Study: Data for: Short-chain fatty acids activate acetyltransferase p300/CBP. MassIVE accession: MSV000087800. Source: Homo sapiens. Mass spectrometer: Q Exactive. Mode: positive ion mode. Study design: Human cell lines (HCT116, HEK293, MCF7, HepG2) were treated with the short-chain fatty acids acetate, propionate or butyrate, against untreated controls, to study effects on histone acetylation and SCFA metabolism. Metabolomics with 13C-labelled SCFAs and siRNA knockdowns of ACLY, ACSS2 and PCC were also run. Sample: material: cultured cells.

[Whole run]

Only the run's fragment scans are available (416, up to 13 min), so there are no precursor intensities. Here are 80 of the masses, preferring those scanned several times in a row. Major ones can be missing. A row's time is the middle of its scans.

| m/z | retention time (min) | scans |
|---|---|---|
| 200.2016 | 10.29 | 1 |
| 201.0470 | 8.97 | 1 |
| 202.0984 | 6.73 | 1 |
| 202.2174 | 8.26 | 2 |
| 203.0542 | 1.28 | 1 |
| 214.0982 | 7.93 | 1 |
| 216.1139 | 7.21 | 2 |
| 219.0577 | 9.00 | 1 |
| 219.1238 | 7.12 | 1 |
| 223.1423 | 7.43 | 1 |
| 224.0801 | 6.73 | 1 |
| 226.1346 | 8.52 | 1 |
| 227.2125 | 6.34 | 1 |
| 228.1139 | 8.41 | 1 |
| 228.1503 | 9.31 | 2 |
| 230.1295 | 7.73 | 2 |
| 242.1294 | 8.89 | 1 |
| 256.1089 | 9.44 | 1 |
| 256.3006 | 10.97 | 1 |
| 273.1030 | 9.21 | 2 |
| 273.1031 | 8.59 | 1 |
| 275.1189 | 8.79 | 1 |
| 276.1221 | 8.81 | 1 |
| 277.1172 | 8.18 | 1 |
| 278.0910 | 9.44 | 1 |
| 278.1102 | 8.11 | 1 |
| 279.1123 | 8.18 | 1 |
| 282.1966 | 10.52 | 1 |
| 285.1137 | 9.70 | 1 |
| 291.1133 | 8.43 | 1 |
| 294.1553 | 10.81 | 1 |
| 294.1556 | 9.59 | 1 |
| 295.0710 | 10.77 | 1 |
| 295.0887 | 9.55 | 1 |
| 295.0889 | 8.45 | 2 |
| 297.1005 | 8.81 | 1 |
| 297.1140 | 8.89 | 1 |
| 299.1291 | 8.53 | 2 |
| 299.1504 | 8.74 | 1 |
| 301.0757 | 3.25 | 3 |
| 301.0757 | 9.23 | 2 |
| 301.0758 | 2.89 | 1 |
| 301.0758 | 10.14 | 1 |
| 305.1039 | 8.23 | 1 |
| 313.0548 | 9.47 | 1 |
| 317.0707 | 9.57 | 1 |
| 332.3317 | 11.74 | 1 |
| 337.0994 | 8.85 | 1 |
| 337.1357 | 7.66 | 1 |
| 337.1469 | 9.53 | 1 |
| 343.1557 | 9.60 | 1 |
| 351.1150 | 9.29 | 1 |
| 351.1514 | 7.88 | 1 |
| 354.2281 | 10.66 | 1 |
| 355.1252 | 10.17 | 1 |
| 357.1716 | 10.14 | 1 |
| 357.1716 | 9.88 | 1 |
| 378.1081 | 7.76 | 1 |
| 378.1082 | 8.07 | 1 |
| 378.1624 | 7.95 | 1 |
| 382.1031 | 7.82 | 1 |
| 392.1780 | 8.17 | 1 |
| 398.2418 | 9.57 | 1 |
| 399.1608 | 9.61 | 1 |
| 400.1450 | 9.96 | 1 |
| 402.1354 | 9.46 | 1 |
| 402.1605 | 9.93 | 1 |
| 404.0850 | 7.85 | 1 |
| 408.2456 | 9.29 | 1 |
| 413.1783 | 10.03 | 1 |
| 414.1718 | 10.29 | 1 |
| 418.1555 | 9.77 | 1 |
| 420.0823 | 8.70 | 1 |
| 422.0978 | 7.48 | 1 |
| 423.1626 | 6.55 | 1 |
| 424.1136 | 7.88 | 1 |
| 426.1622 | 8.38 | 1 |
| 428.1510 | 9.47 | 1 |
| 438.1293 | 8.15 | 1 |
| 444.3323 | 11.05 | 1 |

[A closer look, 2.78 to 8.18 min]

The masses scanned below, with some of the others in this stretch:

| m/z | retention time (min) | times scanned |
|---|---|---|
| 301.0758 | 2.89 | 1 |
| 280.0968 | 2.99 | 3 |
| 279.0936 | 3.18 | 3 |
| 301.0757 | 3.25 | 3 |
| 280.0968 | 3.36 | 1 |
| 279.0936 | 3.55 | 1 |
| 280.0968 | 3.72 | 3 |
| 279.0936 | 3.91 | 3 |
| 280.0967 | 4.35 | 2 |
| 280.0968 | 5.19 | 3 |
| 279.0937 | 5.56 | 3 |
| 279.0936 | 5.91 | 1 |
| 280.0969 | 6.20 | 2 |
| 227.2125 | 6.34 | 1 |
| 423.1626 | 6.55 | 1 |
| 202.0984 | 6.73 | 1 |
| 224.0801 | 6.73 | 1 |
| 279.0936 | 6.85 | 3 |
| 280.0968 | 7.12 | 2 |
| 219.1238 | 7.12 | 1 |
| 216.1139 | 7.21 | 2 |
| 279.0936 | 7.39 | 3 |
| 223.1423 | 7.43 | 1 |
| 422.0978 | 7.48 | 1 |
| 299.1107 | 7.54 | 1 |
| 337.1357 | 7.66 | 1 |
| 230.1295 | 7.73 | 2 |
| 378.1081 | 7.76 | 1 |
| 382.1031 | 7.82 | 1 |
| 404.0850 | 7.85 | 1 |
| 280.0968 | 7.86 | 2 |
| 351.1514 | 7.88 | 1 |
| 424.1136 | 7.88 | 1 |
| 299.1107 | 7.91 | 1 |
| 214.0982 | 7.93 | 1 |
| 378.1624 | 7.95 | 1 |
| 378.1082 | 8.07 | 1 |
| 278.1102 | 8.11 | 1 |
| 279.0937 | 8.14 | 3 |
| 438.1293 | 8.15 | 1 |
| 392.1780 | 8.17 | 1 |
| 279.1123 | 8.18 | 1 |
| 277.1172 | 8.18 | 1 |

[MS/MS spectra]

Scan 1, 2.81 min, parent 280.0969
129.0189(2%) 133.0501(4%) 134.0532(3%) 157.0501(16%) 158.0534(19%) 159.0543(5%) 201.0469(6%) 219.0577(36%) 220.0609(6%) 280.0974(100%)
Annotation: Ion formula probably C18H16OP+. The selected precursor is its M+1 isotope peak.

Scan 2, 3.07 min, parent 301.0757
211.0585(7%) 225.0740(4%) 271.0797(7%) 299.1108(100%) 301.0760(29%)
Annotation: Ion formula probably C18H15NaOP+. This ion alone may not settle the call. Much of the strong signal is not assigned to this ion.

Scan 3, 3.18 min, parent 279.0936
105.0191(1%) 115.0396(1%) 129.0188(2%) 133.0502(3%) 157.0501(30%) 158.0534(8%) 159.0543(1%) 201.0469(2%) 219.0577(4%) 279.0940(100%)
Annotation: Ion formula probably C18H16OP+.

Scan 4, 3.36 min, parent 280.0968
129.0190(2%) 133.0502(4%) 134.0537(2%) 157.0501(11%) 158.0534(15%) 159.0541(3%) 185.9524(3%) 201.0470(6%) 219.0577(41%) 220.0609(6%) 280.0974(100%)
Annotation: Ion formula probably C18H16OP+. The selected precursor is its M+1 isotope peak.

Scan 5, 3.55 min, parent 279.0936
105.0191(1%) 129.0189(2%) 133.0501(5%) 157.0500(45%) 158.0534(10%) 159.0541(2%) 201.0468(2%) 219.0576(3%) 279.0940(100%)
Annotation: Ion formula probably C18H16OP+.

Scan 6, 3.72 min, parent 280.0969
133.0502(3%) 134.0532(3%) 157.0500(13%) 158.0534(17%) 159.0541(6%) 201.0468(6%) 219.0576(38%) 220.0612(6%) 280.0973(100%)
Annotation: Ion formula probably C18H16OP+. The selected precursor is its M+1 isotope peak.

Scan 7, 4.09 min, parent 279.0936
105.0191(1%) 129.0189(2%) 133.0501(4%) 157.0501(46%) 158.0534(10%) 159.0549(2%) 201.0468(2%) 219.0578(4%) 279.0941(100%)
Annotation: Ion formula probably C18H16OP+.

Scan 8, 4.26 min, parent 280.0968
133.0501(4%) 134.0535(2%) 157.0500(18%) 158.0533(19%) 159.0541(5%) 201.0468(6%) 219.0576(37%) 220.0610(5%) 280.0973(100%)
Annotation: Ion formula probably C18H16OP+. The selected precursor is its M+1 isotope peak.

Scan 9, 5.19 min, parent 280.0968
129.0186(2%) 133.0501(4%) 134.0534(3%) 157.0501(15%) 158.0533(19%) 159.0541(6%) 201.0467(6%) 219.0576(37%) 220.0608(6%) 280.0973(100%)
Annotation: Ion formula probably C18H16OP+. The selected precursor is its M+1 isotope peak.

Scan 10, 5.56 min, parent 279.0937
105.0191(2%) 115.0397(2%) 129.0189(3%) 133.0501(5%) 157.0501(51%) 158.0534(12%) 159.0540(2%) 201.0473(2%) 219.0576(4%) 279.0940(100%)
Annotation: Ion formula probably C18H16OP+.

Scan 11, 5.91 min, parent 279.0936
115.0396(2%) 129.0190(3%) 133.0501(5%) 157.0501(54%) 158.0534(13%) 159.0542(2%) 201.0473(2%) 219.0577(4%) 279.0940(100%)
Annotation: Ion formula probably C18H16OP+.

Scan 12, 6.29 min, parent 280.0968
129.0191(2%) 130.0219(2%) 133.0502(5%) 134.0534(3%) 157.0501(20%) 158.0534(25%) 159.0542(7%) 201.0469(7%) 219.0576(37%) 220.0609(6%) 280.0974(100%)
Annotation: Ion formula probably C18H16OP+. The selected precursor is its M+1 isotope peak.

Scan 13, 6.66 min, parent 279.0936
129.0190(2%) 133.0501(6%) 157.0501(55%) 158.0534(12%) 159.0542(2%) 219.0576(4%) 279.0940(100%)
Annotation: Ion formula probably C18H16OP+.

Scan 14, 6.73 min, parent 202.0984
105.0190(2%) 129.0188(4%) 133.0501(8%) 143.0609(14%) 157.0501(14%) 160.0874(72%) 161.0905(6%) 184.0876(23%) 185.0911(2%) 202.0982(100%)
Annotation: Mass differences fit H2O to 184.0876, C2H2O to 160.0874. Tentative formulas, best first: C11H12N3O+, score 0.85. The first would be C11H11N3O as [M+H]+. If C11H12N3O+: fragments: 184.0876 C11H10N3+, 160.0874 C9H10N3+, 143.0609 C9H7N2+.

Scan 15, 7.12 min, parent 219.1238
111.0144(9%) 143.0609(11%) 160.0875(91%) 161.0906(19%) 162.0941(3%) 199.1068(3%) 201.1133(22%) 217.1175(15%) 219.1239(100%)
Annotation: Mass differences fit H2O to 201.1133. Low-mass fragments fit 160.0875 C9H10N3+, 143.0609 C9H7N2+.

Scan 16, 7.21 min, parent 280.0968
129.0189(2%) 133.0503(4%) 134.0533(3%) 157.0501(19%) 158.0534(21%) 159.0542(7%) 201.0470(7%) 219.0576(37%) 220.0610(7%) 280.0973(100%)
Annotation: Ion formula probably C18H16OP+. The selected precursor is its M+1 isotope peak.

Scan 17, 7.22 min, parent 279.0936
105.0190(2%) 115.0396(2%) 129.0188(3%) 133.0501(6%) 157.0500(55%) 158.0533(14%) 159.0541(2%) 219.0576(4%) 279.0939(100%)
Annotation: Ion formula probably C18H16OP+.

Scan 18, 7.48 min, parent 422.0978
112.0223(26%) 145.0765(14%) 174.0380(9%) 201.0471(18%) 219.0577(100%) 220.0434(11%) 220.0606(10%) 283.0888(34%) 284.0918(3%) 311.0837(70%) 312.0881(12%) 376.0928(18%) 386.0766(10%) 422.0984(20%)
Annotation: Mass differences fit 2 H2O to 386.0766, CH2O2 to 376.0928. Low-mass fragments fit 145.0765 C9H9N2+.

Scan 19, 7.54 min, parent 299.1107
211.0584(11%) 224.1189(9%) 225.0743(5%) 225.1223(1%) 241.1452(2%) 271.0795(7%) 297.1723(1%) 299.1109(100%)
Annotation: [M+Na]+ of C12H20O7, probably Triethyl citrate, CCOC(=O)CC(O)(CC(=O)OCC)C(=O)OCC. Confidence 0.86. Class: Carboxylic acids and derivatives.
Possible structures for C12H20O7 [M+Na]+ (probability): Triethyl citrate, CCOC(=O)CC(O)(CC(=O)OCC)C(=O)OCC: 0.86 | none of these: 0.14
Assigned peaks: 299.1109: C12H20NaO7+ (precursor) | 271.0795: C10H16NaO7+ | 225.0743: C9H14NaO5+ | 211.0584: C8H12NaO5+

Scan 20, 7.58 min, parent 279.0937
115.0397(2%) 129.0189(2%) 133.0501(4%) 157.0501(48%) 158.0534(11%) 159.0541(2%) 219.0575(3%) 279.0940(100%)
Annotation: Ion formula probably C18H16OP+.

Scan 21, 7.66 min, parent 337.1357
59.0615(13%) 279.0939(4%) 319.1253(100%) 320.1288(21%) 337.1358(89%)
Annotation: Mass differences fit H2O to 319.1253. Tentative formulas, best first: C21H22O2P+, score 0.86. The first would be C21H21O2P as [M+H]+.

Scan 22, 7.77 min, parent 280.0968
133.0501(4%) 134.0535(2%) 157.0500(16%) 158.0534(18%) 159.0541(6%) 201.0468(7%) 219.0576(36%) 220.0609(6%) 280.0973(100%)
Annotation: Ion formula probably C18H16OP+. The selected precursor is its M+1 isotope peak.

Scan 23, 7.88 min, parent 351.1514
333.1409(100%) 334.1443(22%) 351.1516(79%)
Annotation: Mass differences fit H2O to 333.1409. Tentative formulas, best first: C21H20FN2O2+, score 0.31.

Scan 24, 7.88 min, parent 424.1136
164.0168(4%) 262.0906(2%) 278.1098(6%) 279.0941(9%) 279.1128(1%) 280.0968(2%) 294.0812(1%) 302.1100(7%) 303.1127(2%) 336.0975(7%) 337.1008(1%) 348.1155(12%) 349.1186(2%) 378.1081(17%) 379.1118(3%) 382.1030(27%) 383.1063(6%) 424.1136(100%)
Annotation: Likely formula C23H22NO3PS ([M+H]+, ion C23H23NO3PS+).

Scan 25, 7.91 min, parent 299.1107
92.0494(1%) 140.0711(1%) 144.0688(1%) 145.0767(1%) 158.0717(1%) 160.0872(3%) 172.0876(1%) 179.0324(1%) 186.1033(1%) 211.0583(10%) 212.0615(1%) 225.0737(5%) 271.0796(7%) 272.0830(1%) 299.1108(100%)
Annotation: [M+Na]+ of C12H20O7, probably Triethyl citrate, CCOC(=O)CC(O)(CC(=O)OCC)C(=O)OCC. Confidence 0.89. Class: Carboxylic acids and derivatives.
Possible structures for C12H20O7 [M+Na]+ (probability): Triethyl citrate, CCOC(=O)CC(O)(CC(=O)OCC)C(=O)OCC: 0.89 | none of these: 0.11
Assigned peaks: 299.1108: C12H20NaO7+ (precursor) | 271.0796: C10H16NaO7+ | 225.0737: C9H14NaO5+ | 211.0583: C8H12NaO5+ | 179.0324: C7H8NaO4+

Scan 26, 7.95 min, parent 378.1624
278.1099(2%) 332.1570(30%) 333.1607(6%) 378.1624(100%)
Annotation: Ion formula probably C22H21FN3O2+. Confidence 0.60.
Assigned peaks: 378.1624: C22H21FN3O2+ (precursor) | 332.1570: C21H19FN3+ | 278.1099: C17H13FN3+

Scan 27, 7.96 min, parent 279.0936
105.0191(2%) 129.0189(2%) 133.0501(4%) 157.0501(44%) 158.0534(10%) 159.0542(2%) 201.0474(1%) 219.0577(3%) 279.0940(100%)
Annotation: Ion formula probably C18H16OP+.

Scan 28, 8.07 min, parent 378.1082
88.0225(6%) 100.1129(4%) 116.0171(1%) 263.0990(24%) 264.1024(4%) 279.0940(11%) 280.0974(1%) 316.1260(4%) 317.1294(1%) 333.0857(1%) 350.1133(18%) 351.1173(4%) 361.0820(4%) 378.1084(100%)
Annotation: Ion formula probably C21H17FN3OS+. Confidence 0.73.
Assigned peaks: 378.1084: C21H17FN3OS+ (precursor) | 361.0820: C21H14FN2OS+ | 350.1133: C20H17FN3S+ | 316.1260: C20H15FN3+ | 263.0990: C17H12FN2+ | 116.0171: C4H6NOS+ | 88.0225: C3H6NS+

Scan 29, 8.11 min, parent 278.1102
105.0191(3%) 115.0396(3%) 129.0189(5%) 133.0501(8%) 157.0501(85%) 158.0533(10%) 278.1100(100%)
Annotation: No annotation.

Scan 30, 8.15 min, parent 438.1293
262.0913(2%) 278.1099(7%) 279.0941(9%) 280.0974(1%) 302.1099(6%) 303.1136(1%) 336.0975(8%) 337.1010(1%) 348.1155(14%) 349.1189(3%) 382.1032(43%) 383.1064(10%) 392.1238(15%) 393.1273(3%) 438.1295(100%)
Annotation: Likely formula C24H24NO3PS ([M+H]+, ion C24H25NO3PS+). Confidence 0.81.
Possible structures for C24H24NO3PS [M+H]+ (probability): CCC(=O)SCC(N=P(c1ccccc1)(c1ccccc1)c1ccccc1)C(=O)O (in silico): 0.20 | none of these: 0.80
Assigned peaks: 438.1295: C24H25NO3PS+ (precursor) | 336.0975: C24H16S+•

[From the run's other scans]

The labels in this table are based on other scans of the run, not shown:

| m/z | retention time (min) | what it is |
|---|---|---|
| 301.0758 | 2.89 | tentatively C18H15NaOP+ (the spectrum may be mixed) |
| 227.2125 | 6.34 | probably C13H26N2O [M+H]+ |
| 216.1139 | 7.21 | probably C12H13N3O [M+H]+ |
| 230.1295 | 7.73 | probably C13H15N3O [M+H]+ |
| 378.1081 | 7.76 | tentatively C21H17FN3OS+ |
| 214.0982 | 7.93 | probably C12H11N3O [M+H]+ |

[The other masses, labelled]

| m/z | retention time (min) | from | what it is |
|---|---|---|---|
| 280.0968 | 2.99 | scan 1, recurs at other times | perhaps an isotope peak of C18H16OP+ (perhaps background, or a peak's tail) |
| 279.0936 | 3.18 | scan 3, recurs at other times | tentatively C18H16OP+ (perhaps background, or a peak's tail) |
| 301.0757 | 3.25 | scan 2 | tentatively C18H15NaOP+ (the spectrum may be mixed) |
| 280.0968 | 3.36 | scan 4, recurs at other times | perhaps an isotope peak of C18H16OP+ (perhaps background, or a peak's tail) |
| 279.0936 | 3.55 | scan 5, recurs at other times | tentatively C18H16OP+ (perhaps background, or a peak's tail) |
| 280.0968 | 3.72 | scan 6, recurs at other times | perhaps an isotope peak of C18H16OP+ (perhaps background, or a peak's tail) |
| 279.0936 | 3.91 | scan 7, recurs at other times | tentatively C18H16OP+ (perhaps background, or a peak's tail) |
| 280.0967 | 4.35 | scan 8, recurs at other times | perhaps an isotope peak of C18H16OP+ (perhaps background, or a peak's tail) |
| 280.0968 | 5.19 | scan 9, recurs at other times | perhaps an isotope peak of C18H16OP+ (perhaps background, or a peak's tail) |
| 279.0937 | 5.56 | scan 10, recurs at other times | tentatively C18H16OP+ (perhaps background, or a peak's tail) |
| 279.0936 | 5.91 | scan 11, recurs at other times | tentatively C18H16OP+ (perhaps background, or a peak's tail) |
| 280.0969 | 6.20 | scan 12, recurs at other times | perhaps an isotope peak of C18H16OP+ (perhaps background, or a peak's tail) |
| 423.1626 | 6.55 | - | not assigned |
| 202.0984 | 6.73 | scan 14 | not assigned |
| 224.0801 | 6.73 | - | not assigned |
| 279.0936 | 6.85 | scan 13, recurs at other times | tentatively C18H16OP+ (perhaps background, or a peak's tail) |
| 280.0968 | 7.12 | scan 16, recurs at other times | perhaps an isotope peak of C18H16OP+ (perhaps background, or a peak's tail) |
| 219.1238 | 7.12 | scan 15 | not assigned |
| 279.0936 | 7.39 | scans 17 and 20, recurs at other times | tentatively C18H16OP+ (perhaps background, or a peak's tail) |
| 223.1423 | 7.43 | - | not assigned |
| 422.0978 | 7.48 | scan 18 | not assigned |
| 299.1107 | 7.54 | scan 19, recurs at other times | likely Triethyl citrate, C12H20O7 [M+Na]+, usually a lab contaminant (perhaps background, or a peak's tail) |
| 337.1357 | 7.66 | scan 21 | not assigned |
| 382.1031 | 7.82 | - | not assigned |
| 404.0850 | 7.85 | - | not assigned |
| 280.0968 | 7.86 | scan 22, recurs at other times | perhaps an isotope peak of C18H16OP+ (perhaps background, or a peak's tail) |
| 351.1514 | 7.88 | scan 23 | not assigned |
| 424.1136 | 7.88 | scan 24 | probably C23H22NO3PS [M+H]+ |
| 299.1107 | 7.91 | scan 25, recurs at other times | likely Triethyl citrate, C12H20O7 [M+Na]+, usually a lab contaminant (perhaps background, or a peak's tail) |
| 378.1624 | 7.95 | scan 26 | tentatively C22H21FN3O2+ |
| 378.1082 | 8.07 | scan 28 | tentatively C21H17FN3OS+ |
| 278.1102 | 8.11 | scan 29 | not assigned |
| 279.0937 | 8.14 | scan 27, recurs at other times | tentatively C18H16OP+ (perhaps background, or a peak's tail) |
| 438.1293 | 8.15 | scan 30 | probably C24H24NO3PS [M+H]+ |
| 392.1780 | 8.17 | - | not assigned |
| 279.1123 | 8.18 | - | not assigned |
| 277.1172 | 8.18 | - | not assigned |